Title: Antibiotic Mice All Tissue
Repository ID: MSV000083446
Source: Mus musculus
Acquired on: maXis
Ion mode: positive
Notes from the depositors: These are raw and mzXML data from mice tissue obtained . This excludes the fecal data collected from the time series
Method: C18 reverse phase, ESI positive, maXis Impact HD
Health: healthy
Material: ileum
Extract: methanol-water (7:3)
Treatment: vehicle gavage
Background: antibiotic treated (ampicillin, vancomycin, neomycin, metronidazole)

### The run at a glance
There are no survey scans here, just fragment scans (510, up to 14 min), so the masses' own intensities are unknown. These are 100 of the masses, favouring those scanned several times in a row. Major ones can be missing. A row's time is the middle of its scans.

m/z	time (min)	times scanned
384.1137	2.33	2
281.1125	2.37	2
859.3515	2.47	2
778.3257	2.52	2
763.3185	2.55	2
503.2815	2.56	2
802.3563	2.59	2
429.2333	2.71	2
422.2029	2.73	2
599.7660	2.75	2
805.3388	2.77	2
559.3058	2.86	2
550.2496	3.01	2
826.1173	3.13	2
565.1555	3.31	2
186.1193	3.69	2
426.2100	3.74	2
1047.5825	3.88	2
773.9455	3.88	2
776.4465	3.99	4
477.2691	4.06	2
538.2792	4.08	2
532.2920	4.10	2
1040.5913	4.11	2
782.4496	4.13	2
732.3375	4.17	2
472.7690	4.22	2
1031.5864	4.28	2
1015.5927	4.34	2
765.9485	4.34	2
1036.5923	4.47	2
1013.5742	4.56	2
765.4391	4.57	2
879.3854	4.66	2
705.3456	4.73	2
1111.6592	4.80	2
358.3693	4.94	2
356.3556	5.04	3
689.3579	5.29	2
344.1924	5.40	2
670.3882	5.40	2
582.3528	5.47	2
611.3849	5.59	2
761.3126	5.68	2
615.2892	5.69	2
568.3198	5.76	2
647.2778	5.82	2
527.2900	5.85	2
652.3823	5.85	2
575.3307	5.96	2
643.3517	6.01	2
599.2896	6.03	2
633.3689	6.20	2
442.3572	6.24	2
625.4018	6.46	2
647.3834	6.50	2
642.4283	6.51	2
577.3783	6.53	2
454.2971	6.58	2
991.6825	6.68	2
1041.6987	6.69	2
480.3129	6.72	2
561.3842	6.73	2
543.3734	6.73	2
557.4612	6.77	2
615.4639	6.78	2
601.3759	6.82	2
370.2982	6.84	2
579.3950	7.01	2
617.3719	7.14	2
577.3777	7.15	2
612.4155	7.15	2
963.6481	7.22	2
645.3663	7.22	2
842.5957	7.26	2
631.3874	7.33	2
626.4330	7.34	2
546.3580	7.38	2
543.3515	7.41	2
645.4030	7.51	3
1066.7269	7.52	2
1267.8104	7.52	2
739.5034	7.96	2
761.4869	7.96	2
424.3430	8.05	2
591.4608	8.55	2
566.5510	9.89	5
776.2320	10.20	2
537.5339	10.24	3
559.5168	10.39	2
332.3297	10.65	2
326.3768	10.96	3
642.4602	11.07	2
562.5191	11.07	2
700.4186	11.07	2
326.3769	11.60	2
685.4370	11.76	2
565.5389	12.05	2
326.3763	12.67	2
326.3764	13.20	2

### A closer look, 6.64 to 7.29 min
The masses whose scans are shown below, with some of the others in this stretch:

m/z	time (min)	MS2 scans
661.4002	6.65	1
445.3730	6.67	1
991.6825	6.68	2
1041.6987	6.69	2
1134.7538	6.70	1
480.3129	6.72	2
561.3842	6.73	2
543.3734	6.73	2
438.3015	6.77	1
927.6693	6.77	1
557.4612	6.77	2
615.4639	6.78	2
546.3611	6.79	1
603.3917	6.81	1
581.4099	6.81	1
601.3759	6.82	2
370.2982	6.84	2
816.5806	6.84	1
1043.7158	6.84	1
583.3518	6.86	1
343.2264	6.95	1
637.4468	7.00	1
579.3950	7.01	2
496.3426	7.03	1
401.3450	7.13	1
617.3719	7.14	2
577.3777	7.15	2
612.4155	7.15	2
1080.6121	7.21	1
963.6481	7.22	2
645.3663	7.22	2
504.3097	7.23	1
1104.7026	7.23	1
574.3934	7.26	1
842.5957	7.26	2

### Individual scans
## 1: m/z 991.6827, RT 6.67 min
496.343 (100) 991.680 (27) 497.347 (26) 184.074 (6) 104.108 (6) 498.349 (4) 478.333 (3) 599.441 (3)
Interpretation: The ion is C48H101N2O14P2+.
Fragment ions:
- 104.108 C5H14NO+
- 991.680 C48H101N2O14P2+ precursor

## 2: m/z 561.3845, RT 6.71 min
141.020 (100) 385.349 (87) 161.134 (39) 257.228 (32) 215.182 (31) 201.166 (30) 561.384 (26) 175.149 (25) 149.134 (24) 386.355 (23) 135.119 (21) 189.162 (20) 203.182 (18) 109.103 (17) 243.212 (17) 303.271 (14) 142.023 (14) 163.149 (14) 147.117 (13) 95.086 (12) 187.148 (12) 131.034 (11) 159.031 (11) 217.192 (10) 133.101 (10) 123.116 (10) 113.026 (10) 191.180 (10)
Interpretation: Small ions: 163.149 C12H19+, 149.134 C11H17+, 147.117 C11H15+, 109.103 C8H13+, 95.086 C7H11+.

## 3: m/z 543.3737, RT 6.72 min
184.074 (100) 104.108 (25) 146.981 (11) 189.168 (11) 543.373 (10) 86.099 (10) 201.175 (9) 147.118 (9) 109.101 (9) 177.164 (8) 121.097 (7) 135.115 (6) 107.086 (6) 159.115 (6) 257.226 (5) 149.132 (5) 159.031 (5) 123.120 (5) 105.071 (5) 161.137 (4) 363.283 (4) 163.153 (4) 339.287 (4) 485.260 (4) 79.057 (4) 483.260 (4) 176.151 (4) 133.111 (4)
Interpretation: Small ions: 107.086 C8H11+, 104.108 C5H14NO+. Commonly read as 104.108 (choline), though other structures fit.

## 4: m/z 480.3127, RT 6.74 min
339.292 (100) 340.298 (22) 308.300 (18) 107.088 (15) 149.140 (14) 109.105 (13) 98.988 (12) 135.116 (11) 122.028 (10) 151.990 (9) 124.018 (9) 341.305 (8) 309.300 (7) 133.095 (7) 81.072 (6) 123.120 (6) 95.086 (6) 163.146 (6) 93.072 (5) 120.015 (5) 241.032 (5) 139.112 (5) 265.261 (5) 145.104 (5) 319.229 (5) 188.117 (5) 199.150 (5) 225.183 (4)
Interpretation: Likely formula C23H46NO7P ([M+H]+, ion C23H47NO7P+). Likely class: Glycerophospholipids. This scan alone may not settle the call.
Fragment ions:
- 95.086 C7H11+
- 135.116 C10H15+
- 139.112 C9H15O+
- 199.150 C15H19+
- 319.229 C20H31O3+
- 339.292 C21H39O3+
- 341.305 C21H41O3+

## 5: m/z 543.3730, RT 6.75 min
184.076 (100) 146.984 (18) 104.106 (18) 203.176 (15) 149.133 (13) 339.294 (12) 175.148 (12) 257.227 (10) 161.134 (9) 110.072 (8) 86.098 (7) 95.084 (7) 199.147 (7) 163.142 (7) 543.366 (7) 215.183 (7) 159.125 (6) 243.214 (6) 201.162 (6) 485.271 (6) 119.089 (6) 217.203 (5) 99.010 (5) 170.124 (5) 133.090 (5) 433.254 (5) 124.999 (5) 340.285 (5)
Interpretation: Small ions: 163.142 C7H19N2O2+, 149.133 C11H17+, 104.106 C5H14NO+. Commonly read as 104.106 (choline), though other structures fit.

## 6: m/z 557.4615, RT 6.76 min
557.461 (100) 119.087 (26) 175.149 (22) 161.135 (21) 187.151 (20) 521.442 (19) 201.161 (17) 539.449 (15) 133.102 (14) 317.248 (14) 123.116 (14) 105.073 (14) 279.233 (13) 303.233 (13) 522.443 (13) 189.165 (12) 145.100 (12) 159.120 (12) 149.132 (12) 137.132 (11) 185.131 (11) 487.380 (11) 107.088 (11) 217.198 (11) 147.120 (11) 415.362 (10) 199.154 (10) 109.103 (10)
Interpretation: Best ion formula, uncertain: C36H61O4+.
Fragment ions:
- 119.087 C9H11+
- 123.116 C9H15+
- 133.102 C10H13+
- 137.132 C10H17+
- 145.100 C11H13+
- 149.132 C11H17+
- 175.149 C13H19+
- 185.131 C14H17+
- 189.165 C14H21+
- 279.233 C18H31O2+
- 303.233 C20H31O2+
- 317.248 C21H33O2+
- 487.380 C31H51O4+ (loss of C5H10)
- 539.449 C36H59O3+ (loss of H2O)
- 557.461 C36H61O4+ precursor

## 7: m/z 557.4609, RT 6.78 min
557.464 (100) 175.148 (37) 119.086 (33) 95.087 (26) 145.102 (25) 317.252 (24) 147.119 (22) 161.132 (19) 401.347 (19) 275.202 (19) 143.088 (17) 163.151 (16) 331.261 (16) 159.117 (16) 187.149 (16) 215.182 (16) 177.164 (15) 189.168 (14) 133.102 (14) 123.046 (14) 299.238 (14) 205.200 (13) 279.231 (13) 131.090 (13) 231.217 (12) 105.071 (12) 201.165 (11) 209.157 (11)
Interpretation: Small ions: 119.086 C9H11+, 95.087 C7H11+. Ranked ion formulas (unconfirmed): C33H65O4S+, score 0.24.

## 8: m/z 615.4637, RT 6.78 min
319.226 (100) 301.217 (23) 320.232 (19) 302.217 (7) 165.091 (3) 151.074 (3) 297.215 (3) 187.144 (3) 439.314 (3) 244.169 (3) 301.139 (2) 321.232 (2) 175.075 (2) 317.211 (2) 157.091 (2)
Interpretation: The ion is C36H64NaO6+.

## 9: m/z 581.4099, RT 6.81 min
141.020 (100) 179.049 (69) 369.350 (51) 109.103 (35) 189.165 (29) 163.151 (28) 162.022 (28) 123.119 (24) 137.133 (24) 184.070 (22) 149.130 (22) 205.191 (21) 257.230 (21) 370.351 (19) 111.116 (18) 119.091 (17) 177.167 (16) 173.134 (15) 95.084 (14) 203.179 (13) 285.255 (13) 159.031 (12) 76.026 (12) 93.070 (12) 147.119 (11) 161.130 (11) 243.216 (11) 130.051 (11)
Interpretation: Small ions: 137.133 C10H17+, 111.116 C8H15+, 93.070 C7H9+.

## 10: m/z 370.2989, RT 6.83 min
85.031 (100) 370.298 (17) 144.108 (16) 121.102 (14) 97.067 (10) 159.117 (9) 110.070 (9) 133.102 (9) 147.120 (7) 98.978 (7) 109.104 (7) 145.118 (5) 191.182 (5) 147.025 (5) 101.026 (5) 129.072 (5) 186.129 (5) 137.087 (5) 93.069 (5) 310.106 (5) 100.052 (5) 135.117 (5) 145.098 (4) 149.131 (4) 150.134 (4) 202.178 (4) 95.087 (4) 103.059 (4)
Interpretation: Small ions: 159.117 C12H15+, 133.102 C10H13+, 121.102 C9H13+.

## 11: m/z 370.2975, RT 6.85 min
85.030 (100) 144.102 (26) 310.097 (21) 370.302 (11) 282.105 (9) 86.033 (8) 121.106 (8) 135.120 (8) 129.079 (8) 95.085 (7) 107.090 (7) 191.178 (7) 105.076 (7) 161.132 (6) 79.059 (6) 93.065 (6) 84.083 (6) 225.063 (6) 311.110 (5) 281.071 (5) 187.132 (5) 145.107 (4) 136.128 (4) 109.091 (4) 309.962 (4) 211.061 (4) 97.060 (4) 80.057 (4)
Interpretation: Best ion formula, uncertain: C21H40NO4+.
Fragment ions:
- 85.030 C4H5O2+
- 95.085 C7H11+
- 144.102 C7H14NO2+
- 161.132 C12H17+
- 187.132 C10H19O3+
- 191.178 C14H23+

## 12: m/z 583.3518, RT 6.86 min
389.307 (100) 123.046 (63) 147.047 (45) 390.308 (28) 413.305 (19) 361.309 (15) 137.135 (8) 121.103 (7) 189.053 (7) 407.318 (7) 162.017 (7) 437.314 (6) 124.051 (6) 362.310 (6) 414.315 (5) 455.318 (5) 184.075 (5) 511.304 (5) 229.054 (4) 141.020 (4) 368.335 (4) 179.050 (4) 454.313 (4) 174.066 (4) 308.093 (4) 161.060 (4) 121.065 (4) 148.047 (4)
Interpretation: Likely formula C31H50O10 ([M+H]+, ion C31H51O10+). Much of the strong signal is not assigned to this ion.

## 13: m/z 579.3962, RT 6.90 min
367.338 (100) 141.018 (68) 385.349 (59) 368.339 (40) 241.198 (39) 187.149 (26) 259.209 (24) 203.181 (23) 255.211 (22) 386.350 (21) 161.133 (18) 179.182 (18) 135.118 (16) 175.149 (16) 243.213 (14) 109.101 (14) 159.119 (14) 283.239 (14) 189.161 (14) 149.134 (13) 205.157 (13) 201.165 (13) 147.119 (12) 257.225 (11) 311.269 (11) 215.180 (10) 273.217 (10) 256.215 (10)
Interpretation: Small ions: 161.133 C12H17+, 149.134 C11H17+, 135.118 C10H15+.

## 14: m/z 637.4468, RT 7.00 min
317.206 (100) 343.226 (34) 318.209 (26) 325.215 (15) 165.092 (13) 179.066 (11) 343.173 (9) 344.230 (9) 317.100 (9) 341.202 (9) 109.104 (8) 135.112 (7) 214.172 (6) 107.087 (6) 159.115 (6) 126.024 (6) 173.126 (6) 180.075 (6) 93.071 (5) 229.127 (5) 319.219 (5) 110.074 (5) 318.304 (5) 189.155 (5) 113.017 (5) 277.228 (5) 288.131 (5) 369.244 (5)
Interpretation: Small ions: 107.087 C8H11+, 93.071 C7H9+.

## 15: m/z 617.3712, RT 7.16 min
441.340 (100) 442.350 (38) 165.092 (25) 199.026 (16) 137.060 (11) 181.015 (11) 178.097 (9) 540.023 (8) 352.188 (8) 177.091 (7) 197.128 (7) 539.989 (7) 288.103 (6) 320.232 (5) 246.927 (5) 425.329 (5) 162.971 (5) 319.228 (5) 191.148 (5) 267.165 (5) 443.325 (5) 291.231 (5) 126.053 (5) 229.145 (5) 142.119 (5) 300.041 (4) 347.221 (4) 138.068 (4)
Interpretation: Likely formula C33H54O9 ([M+Na]+, ion C33H54NaO9+). This scan alone may not settle the call.
Fragment ions:
- 137.060 C8H9O2+
- 165.092 C10H13O2+
- 177.091 C11H13O2+
- 181.015 C8H5O5+
- 229.145 C12H21O4+
- 425.329 C25H45O5+
- 441.340 C29H45O3+

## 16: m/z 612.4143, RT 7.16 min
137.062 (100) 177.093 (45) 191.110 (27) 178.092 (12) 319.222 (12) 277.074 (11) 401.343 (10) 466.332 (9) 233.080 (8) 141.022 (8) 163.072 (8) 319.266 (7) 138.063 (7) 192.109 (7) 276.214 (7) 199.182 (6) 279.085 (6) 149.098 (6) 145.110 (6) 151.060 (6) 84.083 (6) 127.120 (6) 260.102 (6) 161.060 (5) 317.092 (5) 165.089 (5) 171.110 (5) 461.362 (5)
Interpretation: Elutes with scan 15, and together they fit one molecule, C33H54O9, as [M+Na]+ there and [M+NH4]+ here. That would make the ion C33H58NO9+.

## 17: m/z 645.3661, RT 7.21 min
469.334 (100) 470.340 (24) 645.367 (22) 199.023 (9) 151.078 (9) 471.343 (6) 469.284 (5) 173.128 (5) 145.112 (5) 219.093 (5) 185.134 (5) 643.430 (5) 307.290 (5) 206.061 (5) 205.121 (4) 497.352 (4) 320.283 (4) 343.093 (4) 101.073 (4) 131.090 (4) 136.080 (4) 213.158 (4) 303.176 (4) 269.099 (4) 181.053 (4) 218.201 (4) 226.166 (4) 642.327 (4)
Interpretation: Best ion formula, uncertain: C34H54NaO10+. This scan alone may not settle the call.
Fragment ions:
- 185.134 C14H17+
- 269.099 C11H18NaO6+
- 469.284 C25H41O8+
- 497.352 C28H49O7+
- 645.367 C34H54NaO10+ precursor

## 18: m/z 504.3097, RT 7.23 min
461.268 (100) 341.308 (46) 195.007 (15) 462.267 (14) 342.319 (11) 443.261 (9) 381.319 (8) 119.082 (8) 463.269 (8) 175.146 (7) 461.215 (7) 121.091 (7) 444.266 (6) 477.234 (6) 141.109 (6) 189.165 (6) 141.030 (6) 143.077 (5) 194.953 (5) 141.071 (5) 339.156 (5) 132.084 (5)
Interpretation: Tentatively the lipid LPE 18:0 (C23H48NO7P, [M+Na]+). This scan alone may not settle the call.
Fragment ions:
- 141.071 C11H9+
- 189.165 C14H21+
- 341.308 C21H41O3+
- 461.268 C21H43NaO7P+ (loss of C2H5N)

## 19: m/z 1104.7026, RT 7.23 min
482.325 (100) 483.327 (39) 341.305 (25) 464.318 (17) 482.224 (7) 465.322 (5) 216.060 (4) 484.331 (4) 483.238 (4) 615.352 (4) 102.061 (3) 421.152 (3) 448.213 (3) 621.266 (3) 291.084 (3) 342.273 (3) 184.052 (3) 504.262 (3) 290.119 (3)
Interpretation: Tentatively the lipid LPC 20:4 (C28H50NO7P, [2M+NH4]+). This ion alone may not settle the call.

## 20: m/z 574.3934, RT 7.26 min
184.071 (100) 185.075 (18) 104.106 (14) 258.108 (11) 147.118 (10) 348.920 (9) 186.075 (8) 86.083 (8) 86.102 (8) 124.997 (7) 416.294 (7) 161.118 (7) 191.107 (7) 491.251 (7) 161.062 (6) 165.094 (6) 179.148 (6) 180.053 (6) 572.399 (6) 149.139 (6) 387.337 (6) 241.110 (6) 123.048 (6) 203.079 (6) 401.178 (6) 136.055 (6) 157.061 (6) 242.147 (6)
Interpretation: Small ions: 149.139 C5H17N4O+, 104.106 C5H14NO+.

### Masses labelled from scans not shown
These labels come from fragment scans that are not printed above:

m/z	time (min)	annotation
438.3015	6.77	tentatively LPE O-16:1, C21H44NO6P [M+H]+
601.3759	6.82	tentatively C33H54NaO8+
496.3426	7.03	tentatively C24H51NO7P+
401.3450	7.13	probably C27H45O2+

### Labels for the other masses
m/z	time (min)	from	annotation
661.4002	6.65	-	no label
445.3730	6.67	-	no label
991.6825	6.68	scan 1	C48H101N2O14P2+
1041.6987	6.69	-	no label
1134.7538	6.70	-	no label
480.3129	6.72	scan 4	probably C23H46NO7P [M+H]+
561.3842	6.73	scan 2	no label
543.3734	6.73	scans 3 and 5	no label
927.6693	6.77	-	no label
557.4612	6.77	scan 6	tentatively C36H61O4+
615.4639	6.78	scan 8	C36H64NaO6+
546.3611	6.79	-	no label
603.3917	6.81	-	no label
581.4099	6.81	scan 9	no label
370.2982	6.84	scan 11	tentatively C21H40NO4+
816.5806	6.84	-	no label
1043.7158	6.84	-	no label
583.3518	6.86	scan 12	probably C31H50O10 [M+H]+ (the spectrum may be mixed)
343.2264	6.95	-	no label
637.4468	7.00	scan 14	no label
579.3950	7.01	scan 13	no label
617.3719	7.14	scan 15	probably C33H54O9 [M+Na]+
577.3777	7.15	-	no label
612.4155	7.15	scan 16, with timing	probably [M+NH4]+ of the molecule that gives 617.3719 (C33H54O9)
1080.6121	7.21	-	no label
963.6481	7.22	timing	probably [2M+H]+ of the molecule that gives 504.3097 (tentatively LPE 18:0)
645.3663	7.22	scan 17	tentatively C34H54NaO10+
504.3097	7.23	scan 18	tentatively LPE 18:0, C23H48NO7P [M+Na]+
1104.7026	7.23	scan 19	tentatively LPC 20:4, C28H50NO7P [2M+NH4]+
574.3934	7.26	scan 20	no label
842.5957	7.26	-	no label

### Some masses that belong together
- At 7.14 min, 2 masses probably come from one molecule, C33H54O9: 617.3719 [M+Na]+ and 612.4155 [M+NH4]+.
- At 7.23 min, 2 masses probably come from one molecule, tentatively LPE 18:0 (C23H48NO7P): 504.3097 [M+Na]+ and 963.6481 [2M+H]+.